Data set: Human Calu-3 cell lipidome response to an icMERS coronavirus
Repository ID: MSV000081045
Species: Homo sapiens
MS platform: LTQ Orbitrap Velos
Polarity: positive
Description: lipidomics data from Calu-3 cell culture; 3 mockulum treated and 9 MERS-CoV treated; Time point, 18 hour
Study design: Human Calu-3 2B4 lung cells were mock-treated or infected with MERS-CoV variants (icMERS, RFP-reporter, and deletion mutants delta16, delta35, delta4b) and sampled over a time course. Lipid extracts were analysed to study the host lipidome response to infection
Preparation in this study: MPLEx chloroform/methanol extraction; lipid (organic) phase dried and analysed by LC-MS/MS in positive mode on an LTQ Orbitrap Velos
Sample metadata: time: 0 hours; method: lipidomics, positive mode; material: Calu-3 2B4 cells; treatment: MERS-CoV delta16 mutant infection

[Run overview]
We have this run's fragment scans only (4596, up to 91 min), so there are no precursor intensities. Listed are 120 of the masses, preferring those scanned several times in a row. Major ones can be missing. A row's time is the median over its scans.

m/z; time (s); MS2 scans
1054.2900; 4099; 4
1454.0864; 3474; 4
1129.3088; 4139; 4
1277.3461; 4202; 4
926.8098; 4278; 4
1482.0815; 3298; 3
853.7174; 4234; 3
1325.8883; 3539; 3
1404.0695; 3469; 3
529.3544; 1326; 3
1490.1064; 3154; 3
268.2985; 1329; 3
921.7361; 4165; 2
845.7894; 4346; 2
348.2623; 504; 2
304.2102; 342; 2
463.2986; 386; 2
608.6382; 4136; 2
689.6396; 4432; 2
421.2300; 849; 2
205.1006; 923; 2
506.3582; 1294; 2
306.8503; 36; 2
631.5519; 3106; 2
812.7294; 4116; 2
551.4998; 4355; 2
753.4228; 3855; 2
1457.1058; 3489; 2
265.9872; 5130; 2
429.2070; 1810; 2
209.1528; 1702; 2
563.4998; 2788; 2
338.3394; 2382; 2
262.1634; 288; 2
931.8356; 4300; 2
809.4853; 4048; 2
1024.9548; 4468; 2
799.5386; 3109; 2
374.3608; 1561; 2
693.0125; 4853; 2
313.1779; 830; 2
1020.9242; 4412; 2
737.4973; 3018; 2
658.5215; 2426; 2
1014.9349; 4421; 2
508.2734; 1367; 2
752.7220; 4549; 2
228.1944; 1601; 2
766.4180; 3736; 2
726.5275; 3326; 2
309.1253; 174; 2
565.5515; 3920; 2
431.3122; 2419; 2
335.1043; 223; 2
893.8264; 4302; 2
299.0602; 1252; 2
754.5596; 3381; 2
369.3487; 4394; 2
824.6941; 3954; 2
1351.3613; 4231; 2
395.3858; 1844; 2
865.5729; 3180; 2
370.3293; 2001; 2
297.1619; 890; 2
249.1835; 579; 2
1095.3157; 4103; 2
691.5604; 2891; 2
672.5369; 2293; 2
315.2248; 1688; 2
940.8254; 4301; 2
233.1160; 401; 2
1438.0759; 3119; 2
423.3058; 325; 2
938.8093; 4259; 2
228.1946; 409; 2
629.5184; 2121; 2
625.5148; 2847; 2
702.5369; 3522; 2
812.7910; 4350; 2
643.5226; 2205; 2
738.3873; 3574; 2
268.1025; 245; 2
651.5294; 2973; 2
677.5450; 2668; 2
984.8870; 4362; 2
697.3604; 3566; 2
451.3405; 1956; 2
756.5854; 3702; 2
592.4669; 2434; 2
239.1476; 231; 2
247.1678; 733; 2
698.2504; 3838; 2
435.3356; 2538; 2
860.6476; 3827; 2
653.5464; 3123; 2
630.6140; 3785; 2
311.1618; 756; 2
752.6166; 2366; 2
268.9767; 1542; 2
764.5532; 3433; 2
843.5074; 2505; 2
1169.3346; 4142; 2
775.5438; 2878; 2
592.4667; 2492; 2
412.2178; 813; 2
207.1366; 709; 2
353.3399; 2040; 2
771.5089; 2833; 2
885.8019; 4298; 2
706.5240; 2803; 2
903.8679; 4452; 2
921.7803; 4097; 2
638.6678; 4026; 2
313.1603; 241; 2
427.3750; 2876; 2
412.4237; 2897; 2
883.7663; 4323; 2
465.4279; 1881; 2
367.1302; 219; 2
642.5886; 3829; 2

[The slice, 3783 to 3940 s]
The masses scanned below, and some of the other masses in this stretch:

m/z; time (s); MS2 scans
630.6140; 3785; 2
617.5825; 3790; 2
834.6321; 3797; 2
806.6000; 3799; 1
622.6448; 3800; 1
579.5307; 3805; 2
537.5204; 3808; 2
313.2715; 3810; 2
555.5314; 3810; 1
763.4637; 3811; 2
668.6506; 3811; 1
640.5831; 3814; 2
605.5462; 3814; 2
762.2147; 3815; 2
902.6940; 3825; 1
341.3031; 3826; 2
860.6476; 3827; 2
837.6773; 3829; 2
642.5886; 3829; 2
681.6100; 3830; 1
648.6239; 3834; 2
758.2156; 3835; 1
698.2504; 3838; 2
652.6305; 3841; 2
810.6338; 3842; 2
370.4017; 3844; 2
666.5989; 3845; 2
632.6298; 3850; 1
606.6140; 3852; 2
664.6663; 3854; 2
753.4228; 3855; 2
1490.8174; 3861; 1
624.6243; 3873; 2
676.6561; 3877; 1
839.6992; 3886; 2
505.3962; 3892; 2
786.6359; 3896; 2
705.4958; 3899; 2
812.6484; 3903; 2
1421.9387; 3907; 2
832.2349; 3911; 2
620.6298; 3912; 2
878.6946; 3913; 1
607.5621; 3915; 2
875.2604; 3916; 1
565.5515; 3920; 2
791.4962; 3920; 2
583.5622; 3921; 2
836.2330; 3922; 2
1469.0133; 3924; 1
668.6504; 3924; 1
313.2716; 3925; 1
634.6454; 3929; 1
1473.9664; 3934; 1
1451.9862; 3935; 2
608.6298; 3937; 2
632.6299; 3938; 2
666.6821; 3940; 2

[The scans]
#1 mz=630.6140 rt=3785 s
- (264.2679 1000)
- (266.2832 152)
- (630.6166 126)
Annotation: The fragments point to ceramide: Cer 18:1;O2/24:1, C42H81NO3, [M+H-H2O]+. Double-bond positions are not determined.
Assigned peaks:
- 264.2679 = C18H34N+
- 266.2832 = C18H36N+
- 630.6166 = C42H80NO2+ (precursor)

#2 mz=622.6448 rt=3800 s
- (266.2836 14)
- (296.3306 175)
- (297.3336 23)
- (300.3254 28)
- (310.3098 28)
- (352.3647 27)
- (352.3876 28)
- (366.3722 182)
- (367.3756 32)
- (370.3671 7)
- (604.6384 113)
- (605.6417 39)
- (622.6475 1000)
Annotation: The ion is C41H84NO2+.
Assigned peaks:
- 266.2836 = C18H36N+
- 296.3306 = C20H42N+
- 300.3254 = C19H42NO+
- 310.3098 = C20H40NO+
- 366.3722 = C24H48NO+
- 604.6384 = C41H82NO+ loss of H2O
- 622.6475 = C41H84NO2+ (precursor)

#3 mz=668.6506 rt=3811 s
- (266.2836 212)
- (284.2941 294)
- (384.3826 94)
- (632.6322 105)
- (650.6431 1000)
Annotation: C42H86NO4+; most likely C42H85NO4 as [M+H]+. No structure assigned. Class: Sphingolipids.
Assigned peaks:
- 266.2836 = C18H36N+
- 284.2941 = C18H38NO+
- 384.3826 = C24H50NO2+
- 632.6322 = C42H82NO2+ loss of 2 H2O
- 650.6431 = C42H84NO3+ loss of H2O

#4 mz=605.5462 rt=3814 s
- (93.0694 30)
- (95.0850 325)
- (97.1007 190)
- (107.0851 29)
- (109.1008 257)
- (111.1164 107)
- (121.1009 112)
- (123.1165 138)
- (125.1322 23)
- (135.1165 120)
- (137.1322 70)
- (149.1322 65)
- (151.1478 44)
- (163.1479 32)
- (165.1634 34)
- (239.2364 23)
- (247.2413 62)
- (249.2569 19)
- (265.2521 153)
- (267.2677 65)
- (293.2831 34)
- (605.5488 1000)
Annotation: The ion is C39H73O4+. Class: Glycerolipids.
Assigned peaks:
- 93.0694 = C7H9+
- 95.0850 = C7H11+
- 97.1007 = C7H13+
- 107.0851 = C8H11+
- 109.1008 = C8H13+
- 111.1164 = C8H15+
- 121.1009 = C9H13+
- 123.1165 = C9H15+
- 125.1322 = C9H17+
- 135.1165 = C10H15+
- 137.1322 = C10H17+
- 149.1322 = C11H17+
- 151.1478 = C11H19+
- 163.1479 = C12H19+
- 165.1634 = C12H21+
- 239.2364 = C16H31O+
- 247.2413 = C18H31+
- 249.2569 = C18H33+
- 265.2521 = C18H33O+
- 267.2677 = C18H35O+
- 293.2831 = C20H37O+
- 605.5488 = C39H73O4+ (precursor)

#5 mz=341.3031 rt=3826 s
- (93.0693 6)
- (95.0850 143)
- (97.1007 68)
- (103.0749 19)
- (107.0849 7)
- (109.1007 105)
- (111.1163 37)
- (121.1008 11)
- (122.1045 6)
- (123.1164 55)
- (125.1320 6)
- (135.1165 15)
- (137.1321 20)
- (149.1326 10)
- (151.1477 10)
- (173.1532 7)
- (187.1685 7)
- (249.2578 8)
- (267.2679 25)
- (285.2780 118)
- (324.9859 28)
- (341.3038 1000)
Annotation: The ion is C21H41O3+. Class: Glycerolipids.
Assigned peaks:
- 93.0693 = C7H9+
- 95.0850 = C7H11+
- 97.1007 = C7H13+
- 103.0749 = C5H11O2+
- 107.0849 = C8H11+
- 109.1007 = C8H13+
- 111.1163 = C8H15+
- 121.1008 = C9H13+
- 123.1164 = C9H15+
- 125.1320 = C9H17+
- 135.1165 = C10H15+
- 137.1321 = C10H17+
- 149.1326 = C11H17+
- 151.1477 = C11H19+
- 173.1532 = C10H21O2+
- 187.1685 = C11H23O2+
- 249.2578 = C18H33+ loss of C3H8O3
- 267.2679 = C18H35O+ loss of C3H6O2
- 285.2780 = C18H37O2+ loss of C3H4O
- 341.3038 = C21H41O3+ (precursor)

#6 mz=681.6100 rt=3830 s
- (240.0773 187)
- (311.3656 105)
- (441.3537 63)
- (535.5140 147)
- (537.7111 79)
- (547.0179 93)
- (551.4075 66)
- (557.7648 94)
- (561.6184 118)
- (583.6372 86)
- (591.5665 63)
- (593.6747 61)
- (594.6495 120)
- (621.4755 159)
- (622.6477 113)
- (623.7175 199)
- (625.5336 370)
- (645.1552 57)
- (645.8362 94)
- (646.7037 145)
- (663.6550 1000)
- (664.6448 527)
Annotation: Likely inorganic or metal-containing ion.

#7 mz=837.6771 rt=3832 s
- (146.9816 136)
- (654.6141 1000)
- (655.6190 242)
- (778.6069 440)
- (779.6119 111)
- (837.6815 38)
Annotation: C47H95N2NaO6P+; most likely C47H95N2O6P as [M+Na]+. No structure assigned. Class: Sphingolipids.
Assigned peaks:
- 146.9816 = C2H5NaO4P+
- 778.6069 = C44H86NNaO6P+ loss of C3H9N
- 837.6815 = C47H95N2NaO6P+ (precursor)

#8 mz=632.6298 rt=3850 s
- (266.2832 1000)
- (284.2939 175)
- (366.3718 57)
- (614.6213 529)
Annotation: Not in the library, but it fragments like Cer 42:1;O2 offset by -18.0106 = -H2O. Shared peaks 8, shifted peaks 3. That gives C42H82NO2+. Reads as water lost: an anhydro form, or an in-source dehydration ion of the same compound. Treat the relationship as a lead only.
Assigned peaks:
- 266.2832 = C18H36N+
- 284.2939 = C18H38NO+
- 366.3718 = C24H48NO+
- 614.6213 = C42H80NO+ loss of H2O

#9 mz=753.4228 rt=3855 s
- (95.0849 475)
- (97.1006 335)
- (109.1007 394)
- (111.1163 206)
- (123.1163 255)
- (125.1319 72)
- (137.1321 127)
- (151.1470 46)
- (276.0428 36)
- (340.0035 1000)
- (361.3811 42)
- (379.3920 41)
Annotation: Small ions: 137.1321 C10H17+, 125.1319 C9H17+, 123.1163 C9H15+, 111.1163 C8H15+, 109.1007 C8H13+, 97.1006 C7H13+, 95.0849 C7H11+. No formula scored well. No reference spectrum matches.

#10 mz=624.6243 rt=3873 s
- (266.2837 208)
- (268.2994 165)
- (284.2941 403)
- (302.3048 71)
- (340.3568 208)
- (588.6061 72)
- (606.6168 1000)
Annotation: C40H81NO3, seen as [M+H]+: Cer 40:0;O2. Only the total of carbons and double bonds is known. Compound class: ceramide.
Assigned peaks:
- 266.2837 = C18H36N+
- 268.2994 = C18H38N+
- 284.2941 = C18H38NO+
- 302.3048 = C18H40NO2+
- 340.3568 = C22H46NO+
- 588.6061 = C40H78NO+ loss of 2 H2O
- 606.6168 = C40H80NO2+ loss of H2O

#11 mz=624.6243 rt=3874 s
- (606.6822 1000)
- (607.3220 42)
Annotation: The ion is C40H82NO3+. This scan alone may not settle the call. Some main peaks are unassigned, so the spectrum may be mixed.

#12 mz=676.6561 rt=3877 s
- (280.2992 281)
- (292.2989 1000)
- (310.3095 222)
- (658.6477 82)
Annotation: C44H86NO3+; most likely C44H85NO3 as [M+H]+. No structure assigned. Class: Sphingolipids.
Assigned peaks:
- 280.2992 = C19H38N+
- 292.2989 = C20H38N+
- 310.3095 = C20H40NO+
- 658.6477 = C44H84NO2+ loss of H2O

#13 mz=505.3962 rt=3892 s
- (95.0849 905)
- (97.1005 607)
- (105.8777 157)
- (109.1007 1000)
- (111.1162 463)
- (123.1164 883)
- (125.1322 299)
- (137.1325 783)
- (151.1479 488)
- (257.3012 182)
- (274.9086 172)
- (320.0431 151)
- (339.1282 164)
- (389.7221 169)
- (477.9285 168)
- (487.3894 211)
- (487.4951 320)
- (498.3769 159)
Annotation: Tentative composition C30H53N2O4+. This scan alone may not settle the call.
Assigned peaks:
- 95.0849 = C7H11+
- 97.1005 = C7H13+
- 109.1007 = C8H13+
- 111.1162 = C8H15+
- 123.1164 = C9H15+
- 125.1322 = C9H17+
- 137.1325 = C10H17+
- 151.1479 = C11H19+
- 487.3894 = C30H51N2O3+ loss of H2O

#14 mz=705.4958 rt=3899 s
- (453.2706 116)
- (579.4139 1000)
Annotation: Tentative composition C45H70O4P+. This scan alone may not settle the call. Some main peaks are unassigned, so the spectrum may be mixed.

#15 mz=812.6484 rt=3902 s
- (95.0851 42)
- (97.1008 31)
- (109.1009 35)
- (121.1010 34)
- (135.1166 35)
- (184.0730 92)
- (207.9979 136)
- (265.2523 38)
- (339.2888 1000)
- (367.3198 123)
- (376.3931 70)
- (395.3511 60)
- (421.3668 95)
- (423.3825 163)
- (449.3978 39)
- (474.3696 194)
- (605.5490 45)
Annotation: C47H91NO7P+; most likely C47H90NO7P as [M+H]+. No structure assigned. Class: Glycerophospholipids.
Assigned peaks:
- 95.0851 = C7H11+
- 184.0730 = C5H15NO4P+
- 339.2888 = C21H39O3+
- 367.3198 = C23H43O3+
- 376.3931 = C26H50N+
- 395.3511 = C25H47O3+
- 421.3668 = C27H49O3+
- 423.3825 = C27H51O3+
- 474.3696 = C26H53NO4P+
- 605.5490 = C39H73O4+

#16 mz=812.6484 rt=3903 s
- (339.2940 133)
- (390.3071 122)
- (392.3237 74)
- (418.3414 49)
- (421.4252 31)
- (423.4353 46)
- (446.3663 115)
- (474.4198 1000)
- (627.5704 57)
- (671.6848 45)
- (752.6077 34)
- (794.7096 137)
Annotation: C47H91NO7P+; most likely C47H90NO7P as [M+H]+. No structure assigned. Class: Glycerophospholipids. This scan alone may not settle the call.
Assigned peaks:
- 418.3414 = C23H49NO3P+
- 627.5704 = C42H75O3+

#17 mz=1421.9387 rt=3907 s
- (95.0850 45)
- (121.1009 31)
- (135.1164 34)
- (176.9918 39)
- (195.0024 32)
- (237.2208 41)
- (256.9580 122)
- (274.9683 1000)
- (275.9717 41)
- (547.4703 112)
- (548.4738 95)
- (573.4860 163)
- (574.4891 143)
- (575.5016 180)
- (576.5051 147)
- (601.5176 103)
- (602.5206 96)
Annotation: Tentative composition C77H140NaO17P2+.
Assigned peaks:
- 95.0850 = C7H11+
- 237.2208 = C16H29O+
- 256.9580 = C3H8NaO8P2+
- 274.9683 = C3H10NaO9P2+

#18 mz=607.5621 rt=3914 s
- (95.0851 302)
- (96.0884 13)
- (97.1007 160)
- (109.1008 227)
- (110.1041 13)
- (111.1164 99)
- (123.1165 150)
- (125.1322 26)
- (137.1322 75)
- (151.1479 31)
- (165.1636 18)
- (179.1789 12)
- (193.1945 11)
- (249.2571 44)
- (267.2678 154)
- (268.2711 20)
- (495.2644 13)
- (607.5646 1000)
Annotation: The ion is C39H75O4+. Class: Glycerolipids.
Assigned peaks:
- 95.0851 = C7H11+
- 97.1007 = C7H13+
- 109.1008 = C8H13+
- 111.1164 = C8H15+
- 123.1165 = C9H15+
- 125.1322 = C9H17+
- 137.1322 = C10H17+
- 151.1479 = C11H19+
- 165.1636 = C12H21+
- 249.2571 = C18H33+
- 267.2678 = C18H35O+
- 607.5646 = C39H75O4+ (precursor)

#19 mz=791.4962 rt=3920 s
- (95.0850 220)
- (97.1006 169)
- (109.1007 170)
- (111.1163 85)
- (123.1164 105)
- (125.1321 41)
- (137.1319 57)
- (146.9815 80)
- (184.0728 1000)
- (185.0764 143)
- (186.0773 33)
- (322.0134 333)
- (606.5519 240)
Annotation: Small ions: 137.1319 C10H17+, 123.1164 C9H15+, 111.1163 C8H15+, 109.1007 C8H13+, 97.1006 C7H13+, 95.0850 C7H11+. No formula scored well. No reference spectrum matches.

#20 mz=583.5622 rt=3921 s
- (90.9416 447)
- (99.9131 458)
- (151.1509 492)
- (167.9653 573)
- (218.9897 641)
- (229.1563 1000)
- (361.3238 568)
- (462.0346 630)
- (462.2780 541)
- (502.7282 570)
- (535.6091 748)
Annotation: Tentative composition C37H75O4+. This scan alone may not settle the call.

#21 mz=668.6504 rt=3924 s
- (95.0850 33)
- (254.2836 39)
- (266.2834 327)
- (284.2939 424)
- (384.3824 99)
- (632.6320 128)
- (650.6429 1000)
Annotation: C42H86NO4+; most likely C42H85NO4 as [M+H]+. No structure assigned. Class: Sphingolipids.
Assigned peaks:
- 266.2834 = C18H36N+
- 284.2939 = C18H38NO+
- 384.3824 = C24H50NO2+
- 632.6320 = C42H82NO2+ loss of 2 H2O
- 650.6429 = C42H84NO3+ loss of H2O

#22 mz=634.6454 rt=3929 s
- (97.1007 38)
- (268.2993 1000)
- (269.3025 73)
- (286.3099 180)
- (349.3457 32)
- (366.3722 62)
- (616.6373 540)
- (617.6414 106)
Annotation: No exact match. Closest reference: Cer 42:1;O2 ([M+H]+ 650.6446), shifted by -15.9949 (-O). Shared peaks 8, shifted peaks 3. Formula C42H83NO2, [M+H]+. Most simply one oxygen fewer (a deoxy form), position undetermined. Treat the relationship as a lead only.
Assigned peaks:
- 97.1007 = C7H13+
- 268.2993 = C18H38N+
- 286.3099 = C18H40NO+
- 349.3457 = C24H45O+
- 366.3722 = C24H48NO+
- 616.6373 = C42H82NO+ loss of H2O

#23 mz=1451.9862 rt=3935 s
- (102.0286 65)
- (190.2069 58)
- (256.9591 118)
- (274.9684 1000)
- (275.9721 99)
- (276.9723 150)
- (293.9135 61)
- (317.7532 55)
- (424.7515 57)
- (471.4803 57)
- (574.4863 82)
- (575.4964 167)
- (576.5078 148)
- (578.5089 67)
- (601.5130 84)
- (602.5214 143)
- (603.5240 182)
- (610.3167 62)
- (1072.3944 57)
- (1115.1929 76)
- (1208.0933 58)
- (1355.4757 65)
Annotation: Tentative composition C81H145O17P2+. This ion alone may not settle the call.

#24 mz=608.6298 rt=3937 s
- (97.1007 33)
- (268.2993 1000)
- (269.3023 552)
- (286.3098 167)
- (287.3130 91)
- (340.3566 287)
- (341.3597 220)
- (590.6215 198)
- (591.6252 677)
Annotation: C40H82NO2+; most likely C40H81NO2 as [M+H]+. No structure assigned.
Possible structures for C40H81NO2 [M+H]+ (probability):
- N-[(2S,3R)-3-hydroxyoctadecan-2-yl]docosanamide, CCCCCCCCCCCCCCCCCCCCCC(=O)NC(C)C(O)CCCCCCCCCCCCCCC (22%)
- CCCCCCCCCCCCCCCCCCCCCC(=O)NC(CO)CCCCCCCCCCCCCCCC (in silico) (3%)
- not listed (75%)
Assigned peaks:
- 268.2993 = C18H38N+
- 286.3098 = C18H40NO+
- 340.3566 = C22H46NO+
- 590.6215 = C40H80NO+ loss of H2O

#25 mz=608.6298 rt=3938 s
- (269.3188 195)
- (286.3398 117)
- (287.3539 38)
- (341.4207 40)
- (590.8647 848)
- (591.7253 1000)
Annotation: Tentative composition C40H82NO2+. Some main peaks are unassigned, so the spectrum may be mixed.

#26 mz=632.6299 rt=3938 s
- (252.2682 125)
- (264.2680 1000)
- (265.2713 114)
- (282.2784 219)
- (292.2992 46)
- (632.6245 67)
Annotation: [M+H-H2O]+ of Cer 18:1;O2/24:0, C42H83NO3 (rule-based lipid annotation). Double-bond positions are not determined.
Assigned peaks:
- 252.2682 = C17H34N+
- 264.2680 = C18H34N+
- 282.2784 = C18H36NO+
- 292.2992 = C20H38N+
- 632.6245 = C42H82NO2+ (precursor)

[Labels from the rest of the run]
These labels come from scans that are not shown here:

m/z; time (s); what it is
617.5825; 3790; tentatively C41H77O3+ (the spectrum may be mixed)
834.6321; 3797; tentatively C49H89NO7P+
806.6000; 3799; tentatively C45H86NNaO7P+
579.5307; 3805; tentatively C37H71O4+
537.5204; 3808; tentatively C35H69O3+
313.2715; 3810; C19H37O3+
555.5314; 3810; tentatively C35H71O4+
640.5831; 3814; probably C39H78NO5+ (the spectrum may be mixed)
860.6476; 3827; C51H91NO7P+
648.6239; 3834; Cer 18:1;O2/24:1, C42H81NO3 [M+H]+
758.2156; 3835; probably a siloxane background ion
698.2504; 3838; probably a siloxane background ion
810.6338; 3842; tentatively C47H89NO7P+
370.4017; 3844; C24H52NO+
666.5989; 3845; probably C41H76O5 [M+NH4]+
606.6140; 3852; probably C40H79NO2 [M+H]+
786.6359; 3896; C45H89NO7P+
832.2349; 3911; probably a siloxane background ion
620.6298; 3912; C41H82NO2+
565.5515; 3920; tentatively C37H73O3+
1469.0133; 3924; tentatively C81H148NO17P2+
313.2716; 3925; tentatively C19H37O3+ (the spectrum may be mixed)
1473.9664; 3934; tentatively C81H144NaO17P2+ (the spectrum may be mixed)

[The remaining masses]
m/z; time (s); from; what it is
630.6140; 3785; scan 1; Cer 18:1;O2/24:1, C42H81NO3 [M+H-H2O]+
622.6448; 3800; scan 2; C41H84NO2+
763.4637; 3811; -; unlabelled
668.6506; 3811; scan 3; probably C42H85NO4 [M+H]+
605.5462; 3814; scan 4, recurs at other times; C39H73O4+ (perhaps background, or a peak's tail)
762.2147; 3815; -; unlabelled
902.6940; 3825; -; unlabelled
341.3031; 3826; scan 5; C21H41O3+
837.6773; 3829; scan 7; probably C47H95N2O6P [M+Na]+
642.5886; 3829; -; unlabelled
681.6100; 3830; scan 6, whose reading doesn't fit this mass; unlabelled
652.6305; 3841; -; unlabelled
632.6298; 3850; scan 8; C42H82NO2+
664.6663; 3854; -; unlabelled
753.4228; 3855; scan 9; unlabelled
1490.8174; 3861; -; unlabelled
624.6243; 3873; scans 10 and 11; putatively Cer 40:0;O2, C40H81NO3 [M+H]+
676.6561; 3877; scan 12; probably C44H85NO3 [M+H]+
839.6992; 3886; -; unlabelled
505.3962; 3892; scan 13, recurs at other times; tentatively C30H53N2O4+ (perhaps background, or a peak's tail)
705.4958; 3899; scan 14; tentatively C45H70O4P+ (the spectrum may be mixed)
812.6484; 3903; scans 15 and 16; probably C47H90NO7P [M+H]+
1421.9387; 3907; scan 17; tentatively C77H140NaO17P2+
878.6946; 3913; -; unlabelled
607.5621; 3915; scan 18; C39H75O4+
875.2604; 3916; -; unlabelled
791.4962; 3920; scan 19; unlabelled
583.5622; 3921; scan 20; tentatively C37H75O4+
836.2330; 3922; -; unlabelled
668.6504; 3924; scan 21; probably C42H85NO4 [M+H]+
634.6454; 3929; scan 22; probably C42H83NO2 [M+H]+
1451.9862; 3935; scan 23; tentatively C81H145O17P2+
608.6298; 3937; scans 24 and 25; probably C40H81NO2 [M+H]+
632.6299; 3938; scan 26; Cer 18:1;O2/24:0, C42H83NO3 [M+H-H2O]+
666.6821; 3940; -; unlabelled